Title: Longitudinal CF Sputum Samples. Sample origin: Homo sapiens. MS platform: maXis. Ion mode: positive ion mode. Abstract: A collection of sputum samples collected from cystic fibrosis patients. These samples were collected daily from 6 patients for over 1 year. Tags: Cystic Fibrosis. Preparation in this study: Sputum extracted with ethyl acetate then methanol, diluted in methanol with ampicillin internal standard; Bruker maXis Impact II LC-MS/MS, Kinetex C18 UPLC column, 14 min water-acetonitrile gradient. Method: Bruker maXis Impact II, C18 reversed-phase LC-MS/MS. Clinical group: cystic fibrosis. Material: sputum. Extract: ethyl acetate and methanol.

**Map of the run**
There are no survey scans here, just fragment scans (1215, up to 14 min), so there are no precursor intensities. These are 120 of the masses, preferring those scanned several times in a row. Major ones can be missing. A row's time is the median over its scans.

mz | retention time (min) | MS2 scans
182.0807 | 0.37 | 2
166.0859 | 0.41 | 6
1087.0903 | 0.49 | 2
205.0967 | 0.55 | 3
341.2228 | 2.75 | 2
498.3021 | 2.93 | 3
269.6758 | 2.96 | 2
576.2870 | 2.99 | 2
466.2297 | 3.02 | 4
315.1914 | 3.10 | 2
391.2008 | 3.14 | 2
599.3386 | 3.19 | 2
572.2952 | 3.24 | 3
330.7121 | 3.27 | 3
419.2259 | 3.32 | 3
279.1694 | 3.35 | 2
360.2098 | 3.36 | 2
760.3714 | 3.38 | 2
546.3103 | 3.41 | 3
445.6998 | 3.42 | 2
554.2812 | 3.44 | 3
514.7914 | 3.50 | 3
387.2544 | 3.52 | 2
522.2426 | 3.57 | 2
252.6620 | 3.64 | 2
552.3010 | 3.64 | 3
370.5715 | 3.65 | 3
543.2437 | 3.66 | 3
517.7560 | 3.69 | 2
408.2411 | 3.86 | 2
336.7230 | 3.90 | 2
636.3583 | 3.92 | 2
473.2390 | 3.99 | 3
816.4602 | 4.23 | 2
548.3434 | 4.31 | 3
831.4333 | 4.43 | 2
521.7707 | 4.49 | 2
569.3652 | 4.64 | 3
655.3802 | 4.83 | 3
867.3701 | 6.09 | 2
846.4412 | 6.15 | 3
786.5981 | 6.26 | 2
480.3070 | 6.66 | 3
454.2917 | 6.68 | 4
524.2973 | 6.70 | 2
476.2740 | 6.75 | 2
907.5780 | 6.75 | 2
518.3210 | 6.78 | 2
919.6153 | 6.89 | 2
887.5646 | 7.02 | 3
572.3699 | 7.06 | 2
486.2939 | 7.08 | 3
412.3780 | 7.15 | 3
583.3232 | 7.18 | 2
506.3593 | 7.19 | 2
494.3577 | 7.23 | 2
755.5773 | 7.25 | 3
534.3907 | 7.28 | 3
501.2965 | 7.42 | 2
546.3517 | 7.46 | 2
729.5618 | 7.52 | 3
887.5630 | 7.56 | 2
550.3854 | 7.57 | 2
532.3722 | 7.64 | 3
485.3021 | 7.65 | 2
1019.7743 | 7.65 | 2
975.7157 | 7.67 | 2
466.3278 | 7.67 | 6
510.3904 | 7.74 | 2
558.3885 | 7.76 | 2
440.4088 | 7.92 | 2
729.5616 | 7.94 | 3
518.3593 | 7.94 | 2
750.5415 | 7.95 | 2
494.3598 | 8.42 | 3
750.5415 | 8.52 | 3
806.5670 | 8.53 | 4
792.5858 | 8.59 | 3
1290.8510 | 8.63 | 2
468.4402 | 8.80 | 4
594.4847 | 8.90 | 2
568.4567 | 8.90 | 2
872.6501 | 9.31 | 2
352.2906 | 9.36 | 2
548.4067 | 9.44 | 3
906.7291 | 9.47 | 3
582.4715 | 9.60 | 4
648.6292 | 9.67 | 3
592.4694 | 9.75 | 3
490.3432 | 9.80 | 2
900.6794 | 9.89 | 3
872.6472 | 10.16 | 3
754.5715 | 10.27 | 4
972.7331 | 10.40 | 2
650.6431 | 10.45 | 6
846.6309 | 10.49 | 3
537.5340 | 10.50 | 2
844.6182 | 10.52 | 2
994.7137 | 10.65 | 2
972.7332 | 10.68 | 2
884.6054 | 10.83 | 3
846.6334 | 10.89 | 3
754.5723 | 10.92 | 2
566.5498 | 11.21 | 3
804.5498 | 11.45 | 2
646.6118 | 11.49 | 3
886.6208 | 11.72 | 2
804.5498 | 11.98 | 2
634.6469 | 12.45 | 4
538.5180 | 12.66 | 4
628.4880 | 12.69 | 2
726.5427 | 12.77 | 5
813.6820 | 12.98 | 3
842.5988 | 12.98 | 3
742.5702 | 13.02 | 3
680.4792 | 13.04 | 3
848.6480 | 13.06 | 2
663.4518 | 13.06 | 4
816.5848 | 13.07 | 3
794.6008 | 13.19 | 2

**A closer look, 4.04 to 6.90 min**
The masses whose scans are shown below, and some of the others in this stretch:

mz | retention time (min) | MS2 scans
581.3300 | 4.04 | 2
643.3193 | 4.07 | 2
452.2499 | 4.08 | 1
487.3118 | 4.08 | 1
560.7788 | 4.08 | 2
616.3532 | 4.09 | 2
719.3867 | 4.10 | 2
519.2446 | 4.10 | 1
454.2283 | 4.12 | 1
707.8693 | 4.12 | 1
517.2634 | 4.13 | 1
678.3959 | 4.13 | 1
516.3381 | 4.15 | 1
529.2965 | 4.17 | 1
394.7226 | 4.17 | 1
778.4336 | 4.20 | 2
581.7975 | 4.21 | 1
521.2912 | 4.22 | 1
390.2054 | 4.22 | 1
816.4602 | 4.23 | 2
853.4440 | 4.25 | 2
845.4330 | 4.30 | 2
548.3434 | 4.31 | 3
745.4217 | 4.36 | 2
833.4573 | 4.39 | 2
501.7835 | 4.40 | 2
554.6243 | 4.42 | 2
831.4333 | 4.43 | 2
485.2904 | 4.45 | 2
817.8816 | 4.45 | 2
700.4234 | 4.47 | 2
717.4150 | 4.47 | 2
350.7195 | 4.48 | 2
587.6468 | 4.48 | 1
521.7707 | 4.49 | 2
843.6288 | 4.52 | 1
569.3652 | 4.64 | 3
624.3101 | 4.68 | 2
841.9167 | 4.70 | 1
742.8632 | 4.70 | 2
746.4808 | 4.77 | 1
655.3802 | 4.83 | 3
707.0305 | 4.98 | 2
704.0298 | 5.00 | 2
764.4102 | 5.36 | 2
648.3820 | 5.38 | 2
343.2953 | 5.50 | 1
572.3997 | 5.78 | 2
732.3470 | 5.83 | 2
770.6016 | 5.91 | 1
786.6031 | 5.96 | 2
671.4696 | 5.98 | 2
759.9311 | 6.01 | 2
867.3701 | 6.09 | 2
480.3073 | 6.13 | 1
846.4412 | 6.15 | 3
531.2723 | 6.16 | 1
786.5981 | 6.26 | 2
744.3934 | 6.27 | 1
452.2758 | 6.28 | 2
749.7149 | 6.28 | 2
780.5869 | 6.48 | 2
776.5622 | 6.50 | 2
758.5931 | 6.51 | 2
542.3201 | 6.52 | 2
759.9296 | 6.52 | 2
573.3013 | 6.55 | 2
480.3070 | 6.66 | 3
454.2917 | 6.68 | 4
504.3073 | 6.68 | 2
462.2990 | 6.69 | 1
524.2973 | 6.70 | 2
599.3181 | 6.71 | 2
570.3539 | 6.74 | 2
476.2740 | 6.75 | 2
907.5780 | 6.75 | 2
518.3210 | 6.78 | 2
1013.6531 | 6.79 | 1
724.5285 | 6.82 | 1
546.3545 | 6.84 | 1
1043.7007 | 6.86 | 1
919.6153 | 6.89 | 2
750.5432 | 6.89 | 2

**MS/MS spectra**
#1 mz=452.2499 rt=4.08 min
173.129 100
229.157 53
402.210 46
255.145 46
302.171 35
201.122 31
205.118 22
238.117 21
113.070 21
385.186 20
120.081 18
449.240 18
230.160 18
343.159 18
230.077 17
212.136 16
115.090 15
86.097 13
Tentative composition C20H38NO10+. This spectrum alone may not be enough to confirm it. Some main peaks are unassigned, so the spectrum may be mixed.

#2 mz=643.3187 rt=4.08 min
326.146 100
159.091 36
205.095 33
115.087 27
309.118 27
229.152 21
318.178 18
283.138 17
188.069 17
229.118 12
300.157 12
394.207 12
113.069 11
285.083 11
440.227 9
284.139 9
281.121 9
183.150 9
Tentative composition C30H43N8O8+. Confidence 0.51.
Peak assignments: 159.091 C10H11N2+; 188.069 C9H8N4O+•; 229.118 C10H17N2O4+; 283.138 C11H23O8+; 284.139 C16H18N3O2+; 300.157 C14H18N7O+; 309.118 C13H17N4O5+; 326.146 C13H20N5O5+; 394.207 C18H28N5O5+

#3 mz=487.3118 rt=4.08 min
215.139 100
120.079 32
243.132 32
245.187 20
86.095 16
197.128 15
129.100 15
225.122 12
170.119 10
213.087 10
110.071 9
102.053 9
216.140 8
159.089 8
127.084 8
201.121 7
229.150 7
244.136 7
Ion C23H43N4O7+, likely [M+H]+ of C23H42N4O7; structure open. This scan alone may not settle the call. Confidence 0.88.
Peak assignments: 86.095 C5H12N+; 110.071 C5H8N3+; 197.128 C10H17N2O2+; 213.087 C9H13N2O4+; 215.139 C10H19N2O3+; 245.187 C15H23N3+•

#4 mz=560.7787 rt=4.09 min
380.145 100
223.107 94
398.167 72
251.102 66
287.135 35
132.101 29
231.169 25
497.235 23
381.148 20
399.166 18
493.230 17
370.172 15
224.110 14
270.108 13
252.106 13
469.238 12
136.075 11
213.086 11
Low-mass fragments fit 136.075 C8H10NO+, 132.101 C6H14NO2+. No formula scored well. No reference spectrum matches.

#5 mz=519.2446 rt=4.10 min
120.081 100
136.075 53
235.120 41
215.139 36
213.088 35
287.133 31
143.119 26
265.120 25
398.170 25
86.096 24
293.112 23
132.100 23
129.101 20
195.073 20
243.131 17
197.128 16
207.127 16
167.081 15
Tentative composition C25H35N4O8+. This scan alone may not settle the call. Confidence 0.76.
Peak assignments: 86.096 C5H12N+; 120.081 C8H10N+; 129.101 C6H13N2O+; 136.075 C8H10NO+; 143.119 C7H15N2O+; 167.081 C8H11N2O2+; 197.128 C10H17N2O2+; 215.139 C10H19N2O3+; 235.120 C13H17NO3+•; 265.120 C16H15N3O+•; 293.112 C14H17N2O5+; 398.170 C21H24N3O5+
Chance of each structure for C25H36N4O9 [M+H-H2O]+: CCC(C)C(NC(=O)C(CCC(=O)O)NC(=O)C(CCC(=O)O)NC(=O)C(N)Cc1ccccc1)C(=O)O: 0.11; none of these: 0.89

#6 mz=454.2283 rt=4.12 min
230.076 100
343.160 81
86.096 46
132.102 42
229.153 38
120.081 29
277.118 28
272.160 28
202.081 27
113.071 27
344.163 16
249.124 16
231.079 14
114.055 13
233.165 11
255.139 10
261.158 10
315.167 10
Low-mass fragments fit 132.102 C6H14NO2+, 120.081 C8H10N+, 113.071 C5H9N2O+, 86.096 C5H12N+. No formula scored well. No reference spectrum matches.

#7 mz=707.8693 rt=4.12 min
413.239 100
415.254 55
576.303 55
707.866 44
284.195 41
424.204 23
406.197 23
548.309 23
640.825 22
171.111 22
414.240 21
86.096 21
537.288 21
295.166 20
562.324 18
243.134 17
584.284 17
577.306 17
Low-mass fragments fit 86.096 C5H12N+. No formula scored well. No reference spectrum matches.

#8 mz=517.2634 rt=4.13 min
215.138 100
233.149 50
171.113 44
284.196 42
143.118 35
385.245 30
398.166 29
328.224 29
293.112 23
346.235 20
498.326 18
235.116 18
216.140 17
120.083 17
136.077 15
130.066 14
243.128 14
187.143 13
Low-mass fragments fit 143.118 C7H15N2O+. No formula scored well. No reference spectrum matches.

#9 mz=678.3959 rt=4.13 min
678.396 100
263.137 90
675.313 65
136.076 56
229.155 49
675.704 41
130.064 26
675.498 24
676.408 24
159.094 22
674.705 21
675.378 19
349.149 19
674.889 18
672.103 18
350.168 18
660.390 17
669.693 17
Low-mass fragments fit 136.076 C8H10NO+, 130.064 C9H8N+. No formula scored well. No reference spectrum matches.

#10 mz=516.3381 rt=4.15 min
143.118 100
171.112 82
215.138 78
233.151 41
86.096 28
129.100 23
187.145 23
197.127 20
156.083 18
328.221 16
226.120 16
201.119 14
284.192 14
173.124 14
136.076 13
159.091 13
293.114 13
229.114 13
Tentative composition C24H46N5O7+. This scan alone may not settle the call. Confidence 0.78.
Peak assignments: 86.096 C5H12N+; 136.076 C8H10NO+; 143.118 C7H15N2O+; 159.091 C10H11N2+; 171.112 C8H15N2O2+; 197.127 C10H17N2O2+; 215.138 C10H19N2O3+; 229.114 C5H17N4O6+; 284.192 C9H26N5O5+

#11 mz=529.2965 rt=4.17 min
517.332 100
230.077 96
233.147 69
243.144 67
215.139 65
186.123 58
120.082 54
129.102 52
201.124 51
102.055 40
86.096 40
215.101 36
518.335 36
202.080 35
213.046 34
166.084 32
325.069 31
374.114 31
Low-mass fragments fit 129.102 C6H13N2O+, 102.055 C4H8NO2+, 86.096 C5H12N+. No formula scored well. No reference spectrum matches.

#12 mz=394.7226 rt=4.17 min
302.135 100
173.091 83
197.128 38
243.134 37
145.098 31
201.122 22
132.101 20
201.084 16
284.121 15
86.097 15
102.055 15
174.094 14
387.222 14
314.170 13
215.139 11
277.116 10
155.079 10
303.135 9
Low-mass fragments fit 173.091 C7H13N2O3+, 102.055 C4H8NO2+. No formula scored well. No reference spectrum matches.

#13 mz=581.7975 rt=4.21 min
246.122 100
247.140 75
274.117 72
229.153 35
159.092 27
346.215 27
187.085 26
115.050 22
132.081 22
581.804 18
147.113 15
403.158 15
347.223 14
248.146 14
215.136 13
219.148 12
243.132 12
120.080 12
Low-mass fragments fit 159.092 C10H11N2+, 147.113 C6H15N2O2+, 132.081 C9H10N+, 115.050 C4H7N2O2+. No formula scored well. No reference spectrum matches.

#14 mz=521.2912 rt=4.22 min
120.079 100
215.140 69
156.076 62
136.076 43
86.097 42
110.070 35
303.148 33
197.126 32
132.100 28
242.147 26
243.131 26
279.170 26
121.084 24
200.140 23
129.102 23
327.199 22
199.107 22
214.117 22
Low-mass fragments fit 156.076 C6H10N3O2+, 136.076 C8H10NO+, 129.102 C6H13N2O+. No formula scored well. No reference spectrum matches.

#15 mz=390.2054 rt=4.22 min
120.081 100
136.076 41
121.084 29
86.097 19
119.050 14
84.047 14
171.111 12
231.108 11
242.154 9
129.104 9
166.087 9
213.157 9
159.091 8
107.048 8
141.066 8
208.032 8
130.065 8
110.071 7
Low-mass fragments fit 159.091 C10H11N2+, 130.065 C9H8N+, 120.081 C8H10N+, 110.071 C5H8N3+. No formula scored well. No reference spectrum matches.

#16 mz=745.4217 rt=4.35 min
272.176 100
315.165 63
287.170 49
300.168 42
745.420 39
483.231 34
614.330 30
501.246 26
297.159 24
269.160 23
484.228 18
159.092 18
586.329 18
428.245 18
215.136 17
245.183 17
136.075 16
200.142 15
Ion C36H57N8O9+, likely [M+H]+ of C36H56N8O9; structure open. Confidence 0.92. Likely class: Polypeptides.
Peak assignments: 136.075 C8H10NO+; 159.092 C10H11N2+; 245.183 C8H21N8O+; 272.176 C16H22N3O+; 287.170 C12H23N4O4+; 297.159 C18H21N2O2+; 428.245 C14H34N7O8+; 586.329 C26H46N6O9+•; 745.420 C36H57N8O9+ (precursor)

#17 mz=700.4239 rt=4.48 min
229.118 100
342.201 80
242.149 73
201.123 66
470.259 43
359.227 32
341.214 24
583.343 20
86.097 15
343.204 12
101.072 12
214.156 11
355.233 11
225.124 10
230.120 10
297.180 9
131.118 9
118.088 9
Ion formula C32H58N7O10+; adduct and structure open. Confidence 0.91. Likely class: Carboxylic acids and derivatives.
Peak assignments: 86.097 C5H12N+; 131.118 C6H15N2O+; 201.123 C9H17N2O3+; 229.118 C10H17N2O4+; 242.149 C11H20N3O3+; 297.180 C15H25N2O4+; 341.214 C11H29N6O6+; 342.201 C16H28N3O5+; 470.259 C21H36N5O7+; 583.343 C27H47N6O8+

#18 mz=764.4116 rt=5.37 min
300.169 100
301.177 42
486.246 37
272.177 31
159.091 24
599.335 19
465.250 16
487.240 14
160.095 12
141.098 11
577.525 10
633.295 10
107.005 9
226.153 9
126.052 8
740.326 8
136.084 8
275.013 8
Ion C43H54N7O6+, likely [M+H]+ of C43H53N7O6; structure open. Confidence 0.91. Likely class: Polypeptides.
Peak assignments: 159.091 C10H11N2+; 272.177 C18H24O2+•; 300.169 C15H20N6O+•; 301.177 C15H21N6O+; 487.240 C24H33N5O6+•
Chance of each structure for C43H53N7O6 [M+H]+: CCC(C)C(NC(=O)C(N)Cc1c[nH]c2ccccc12)C(=O)NC(Cc1c[nH]c2ccccc12)C(=O)NC(CC(C)C)C(=O)NC(Cc1ccccc1)C(=O)O (in silico): 0.13; CCC(C)C(NC(=O)C(Cc1c[nH]c2ccccc12)NC(=O)C(CC(C)C)NC(=O)C(N)Cc1c[nH]c2ccccc12)C(=O)NC(Cc1ccccc1)C(=O)O (in silico): 0.04; CC(C)CC(NC(=O)C(N)Cc1c[nH]c2ccccc12)C(=O)NC(Cc1c[nH]c2ccccc12)C(=O)NC(CC(C)C)C(=O)NC(Cc1ccccc1)C(=O)O (in silico): 0.04; none of these: 0.79

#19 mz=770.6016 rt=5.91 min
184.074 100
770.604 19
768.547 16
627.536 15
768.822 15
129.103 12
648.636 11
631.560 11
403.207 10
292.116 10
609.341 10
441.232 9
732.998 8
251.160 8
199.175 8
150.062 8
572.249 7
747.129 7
Level 3: PC O-36:3 | C44H84NO7P | [M+H]+.

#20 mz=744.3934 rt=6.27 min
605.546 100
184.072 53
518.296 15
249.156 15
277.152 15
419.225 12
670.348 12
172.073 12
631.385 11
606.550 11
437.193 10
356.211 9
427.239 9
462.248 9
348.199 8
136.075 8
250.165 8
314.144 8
Low-mass fragments fit 136.075 C8H10NO+. No formula scored well. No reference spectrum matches.

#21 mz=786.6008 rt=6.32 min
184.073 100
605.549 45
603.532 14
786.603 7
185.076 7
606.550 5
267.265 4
[M+H]+ of PC 36:2, C44H84NO8P (rule-based lipid annotation). Sum composition; the individual chains are not resolved.
Peak assignments: 603.532 C39H71O4+; 605.549 C39H73O4+; 786.603 C44H85NO8P+ (precursor)

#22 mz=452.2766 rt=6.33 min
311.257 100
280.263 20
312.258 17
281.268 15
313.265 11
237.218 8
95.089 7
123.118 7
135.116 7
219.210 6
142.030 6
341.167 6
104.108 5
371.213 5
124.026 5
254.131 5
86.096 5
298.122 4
Level 3: LPE 16:1 | C21H42NO7P | [M+H]+. The chain is known only by its carbons and double bonds.
Peak assignments: 135.116 C10H15+; 219.210 C16H27+; 280.263 C18H34NO+; 311.257 C19H35O3+

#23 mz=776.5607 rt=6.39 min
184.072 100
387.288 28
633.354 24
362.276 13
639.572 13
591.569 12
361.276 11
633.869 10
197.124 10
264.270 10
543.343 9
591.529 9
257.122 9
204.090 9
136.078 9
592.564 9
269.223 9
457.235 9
Formula only (level 4): ion C45H79NO7P+; adduct uncertain.
Peak assignments: 361.276 C26H35N+•; 387.288 C25H39O3+; 457.235 C23H38O7P+; 543.343 C29H52O7P+; 591.569 C39H75O3+; 592.564 C38H74NO3+; 639.572 C43H75O3+

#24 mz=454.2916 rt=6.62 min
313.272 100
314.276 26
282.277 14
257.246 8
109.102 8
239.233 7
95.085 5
lysophosphatidylethanolamine; LPE 16:0; C21H44NO7P; [M+H]+.
Peak assignments: 95.085 C7H11+; 257.246 C16H33O2+; 313.272 C19H37O3+

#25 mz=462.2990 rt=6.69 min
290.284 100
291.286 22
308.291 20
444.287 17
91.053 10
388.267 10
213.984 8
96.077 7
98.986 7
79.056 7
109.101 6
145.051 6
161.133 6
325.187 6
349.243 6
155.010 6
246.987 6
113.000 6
A weak lead: LPE O-18:3, C23H44NO6P, [M+H]+. This scan alone may not settle the call. Confidence 0.54.
Peak assignments: 91.053 C7H7+; 109.101 C8H13+; 113.000 CH6O4P+; 155.010 C3H8O5P+; 290.284 C20H36N+; 444.287 C23H43NO5P+ loss of H2O

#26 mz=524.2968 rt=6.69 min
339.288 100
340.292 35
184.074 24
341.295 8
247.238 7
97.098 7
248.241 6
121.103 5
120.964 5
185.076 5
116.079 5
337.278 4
Likely the lipid LPS 18:1 (C24H46NO9P, [M+H]+). Confidence 0.75.
Peak assignments: 339.288 C21H39O3+

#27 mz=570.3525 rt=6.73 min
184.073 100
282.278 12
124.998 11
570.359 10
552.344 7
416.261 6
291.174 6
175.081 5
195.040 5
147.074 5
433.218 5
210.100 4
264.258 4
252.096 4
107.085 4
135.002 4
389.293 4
Tentative composition C30H53NO7P+. Confidence 0.57.
Peak assignments: 107.085 C8H11+; 282.278 C18H36NO+; 291.174 C21H23O+; 552.344 C30H51NO6P+ loss of H2O; 570.359 C30H53NO7P+ (precursor)

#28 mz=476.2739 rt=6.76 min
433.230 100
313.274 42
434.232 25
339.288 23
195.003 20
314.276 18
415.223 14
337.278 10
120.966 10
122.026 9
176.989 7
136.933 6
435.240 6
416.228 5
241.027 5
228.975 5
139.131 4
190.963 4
Elutes with scan 24, and together they fit one molecule, C21H44NO7P, as [M+H]+ there and [M+Na]+ here. A weak lead: LPE 16:0, C21H44NO7P, [M+Na]+. Confidence 0.64.
Peak assignments: 195.003 C3H9NaO6P+; 313.274 C19H37O3+; 415.223 C19H37NaO6P+ loss of C2H7NO; 433.230 C19H39NaO7P+ loss of C2H5N

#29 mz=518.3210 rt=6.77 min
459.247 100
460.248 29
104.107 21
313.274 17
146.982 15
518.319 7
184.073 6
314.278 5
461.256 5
Tentative: LPC 16:0 (C24H50NO7P, [M+Na]+).
Peak assignments: 104.107 C5H14NO+; 313.274 C19H37O3+; 459.247 C21H41NaO7P+ loss of C3H9N; 518.319 C24H50NNaO7P+ (precursor)

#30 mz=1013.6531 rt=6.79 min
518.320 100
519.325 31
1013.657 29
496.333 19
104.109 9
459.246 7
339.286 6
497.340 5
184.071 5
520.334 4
Appears at about the same time as scan 29, and together they fit one molecule, C24H50NO7P, as [M+Na]+ there and [2M+Na]+ here. So this ion is probably C48H100N2NaO14P2+.
Peak assignments: 339.286 C19H40NaO3+; 518.320 C24H50NNaO7P+; 1013.657 C48H100N2NaO14P2+ (precursor)

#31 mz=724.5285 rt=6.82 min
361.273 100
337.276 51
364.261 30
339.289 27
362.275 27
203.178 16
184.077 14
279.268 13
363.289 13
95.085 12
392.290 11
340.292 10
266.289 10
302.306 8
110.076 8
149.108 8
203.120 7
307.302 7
Tentative composition C41H75NO7P+. Confidence 0.64. Likely class: Glycerophospholipids.
Peak assignments: 95.085 C7H11+; 203.178 C15H23+; 279.268 C19H35O+; 337.276 C24H35N+•; 339.289 C21H39O3+; 361.273 C23H37O3+; 363.289 C23H39O3+; 364.261 C18H39NO4P+; 392.290 C20H43NO4P+

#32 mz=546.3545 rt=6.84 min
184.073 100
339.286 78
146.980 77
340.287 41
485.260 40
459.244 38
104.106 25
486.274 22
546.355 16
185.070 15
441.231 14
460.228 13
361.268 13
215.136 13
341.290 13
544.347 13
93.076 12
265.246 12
Ion C28H53NO7P+, likely [M+H]+ of C28H52NO7P; structure open.

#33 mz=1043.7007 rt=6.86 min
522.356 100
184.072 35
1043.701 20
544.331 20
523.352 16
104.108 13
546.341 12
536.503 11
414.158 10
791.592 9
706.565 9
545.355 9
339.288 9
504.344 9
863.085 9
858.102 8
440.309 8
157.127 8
Tentative composition C52H105N2O14P2+. This scan alone may not settle the call. Some main peaks are unassigned, so the spectrum may be mixed.

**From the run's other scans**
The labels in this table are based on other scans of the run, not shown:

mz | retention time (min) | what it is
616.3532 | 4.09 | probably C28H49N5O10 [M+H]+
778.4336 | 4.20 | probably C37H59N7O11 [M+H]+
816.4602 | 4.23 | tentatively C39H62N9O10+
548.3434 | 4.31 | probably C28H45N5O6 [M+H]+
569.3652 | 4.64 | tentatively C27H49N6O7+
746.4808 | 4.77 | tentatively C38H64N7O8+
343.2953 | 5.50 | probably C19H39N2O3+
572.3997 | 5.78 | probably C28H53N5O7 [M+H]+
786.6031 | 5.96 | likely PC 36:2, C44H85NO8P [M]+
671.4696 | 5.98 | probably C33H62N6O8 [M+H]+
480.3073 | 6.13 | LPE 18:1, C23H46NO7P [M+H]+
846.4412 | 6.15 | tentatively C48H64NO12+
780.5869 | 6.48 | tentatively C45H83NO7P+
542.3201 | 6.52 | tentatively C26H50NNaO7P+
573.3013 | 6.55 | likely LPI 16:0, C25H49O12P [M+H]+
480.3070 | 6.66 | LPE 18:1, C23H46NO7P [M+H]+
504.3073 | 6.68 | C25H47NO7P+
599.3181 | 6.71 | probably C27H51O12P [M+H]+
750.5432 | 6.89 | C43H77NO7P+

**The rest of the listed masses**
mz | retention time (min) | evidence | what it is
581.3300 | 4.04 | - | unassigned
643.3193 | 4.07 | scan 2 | tentatively C30H43N8O8+
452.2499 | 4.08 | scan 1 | tentatively C20H38NO10+ (the spectrum may be mixed)
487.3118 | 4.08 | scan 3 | probably C23H42N4O7 [M+H]+
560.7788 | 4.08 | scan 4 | unassigned
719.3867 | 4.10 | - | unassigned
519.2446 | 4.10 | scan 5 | tentatively C25H35N4O8+
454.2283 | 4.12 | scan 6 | unassigned
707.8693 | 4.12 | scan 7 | unassigned
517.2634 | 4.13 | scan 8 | unassigned
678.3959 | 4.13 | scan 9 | unassigned
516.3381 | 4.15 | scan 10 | tentatively C24H46N5O7+
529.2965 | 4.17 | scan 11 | unassigned
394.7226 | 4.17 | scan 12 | unassigned
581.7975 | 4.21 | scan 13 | unassigned
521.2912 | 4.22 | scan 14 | unassigned
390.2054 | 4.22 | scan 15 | unassigned
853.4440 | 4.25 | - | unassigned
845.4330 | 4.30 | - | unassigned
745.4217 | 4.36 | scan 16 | probably C36H56N8O9 [M+H]+
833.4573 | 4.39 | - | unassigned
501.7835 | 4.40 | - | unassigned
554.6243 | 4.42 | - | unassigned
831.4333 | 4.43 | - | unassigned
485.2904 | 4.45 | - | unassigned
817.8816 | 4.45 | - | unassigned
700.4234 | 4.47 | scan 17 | C32H58N7O10+
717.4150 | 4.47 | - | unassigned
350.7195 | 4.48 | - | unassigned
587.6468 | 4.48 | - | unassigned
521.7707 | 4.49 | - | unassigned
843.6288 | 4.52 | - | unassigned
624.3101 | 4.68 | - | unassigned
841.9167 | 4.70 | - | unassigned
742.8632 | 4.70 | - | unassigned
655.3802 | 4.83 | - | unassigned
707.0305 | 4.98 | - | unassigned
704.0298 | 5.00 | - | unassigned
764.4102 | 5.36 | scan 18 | probably C43H53N7O6 [M+H]+
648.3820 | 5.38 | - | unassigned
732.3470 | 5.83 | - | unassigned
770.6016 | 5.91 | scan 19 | PC O-36:3, C44H84NO7P [M+H]+
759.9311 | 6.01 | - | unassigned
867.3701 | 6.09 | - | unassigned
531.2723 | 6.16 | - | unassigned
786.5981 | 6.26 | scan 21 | PC 36:2, C44H84NO8P [M+H]+
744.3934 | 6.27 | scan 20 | unassigned
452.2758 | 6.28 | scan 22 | LPE 16:1, C21H42NO7P [M+H]+
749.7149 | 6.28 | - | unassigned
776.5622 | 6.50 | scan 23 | C45H79NO7P+
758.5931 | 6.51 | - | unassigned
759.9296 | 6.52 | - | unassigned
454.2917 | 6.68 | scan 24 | LPE 16:0, C21H44NO7P [M+H]+
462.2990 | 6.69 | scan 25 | tentatively LPE O-18:3, C23H44NO6P [M+H]+
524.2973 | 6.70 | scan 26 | likely LPS 18:1, C24H46NO9P [M+H]+
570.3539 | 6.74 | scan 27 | tentatively C30H53NO7P+
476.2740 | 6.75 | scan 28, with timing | probably [M+Na]+ of the molecule that gives 454.2917 (LPE 16:0)
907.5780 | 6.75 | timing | probably [2M+H]+ of the molecule that gives 454.2917 (LPE 16:0)
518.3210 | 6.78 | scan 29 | tentatively LPC 16:0 or an isomer, C24H50NO7P [M+Na]+
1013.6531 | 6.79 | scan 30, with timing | probably [2M+Na]+ of the molecule that gives 518.3210 (tentatively LPC 16:0 or an isomer)
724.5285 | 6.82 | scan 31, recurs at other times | tentatively C41H75NO7P+ (perhaps background, or a peak's tail)
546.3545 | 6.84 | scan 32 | probably C28H52NO7P [M+H]+
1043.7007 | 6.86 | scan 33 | tentatively C52H105N2O14P2+ (the spectrum may be mixed)
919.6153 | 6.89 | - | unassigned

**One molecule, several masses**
- At 6.68 min, 3 masses probably come from one molecule, LPE 16:0 (C21H44NO7P): 454.2917 [M+H]+, 476.2740 [M+Na]+ and 907.5780 [2M+H]+.
- At 6.78 min, 2 masses probably come from one molecule, tentatively LPC 16:0 or an isomer (C24H50NO7P): 518.3210 [M+Na]+ and 1013.6531 [2M+Na]+.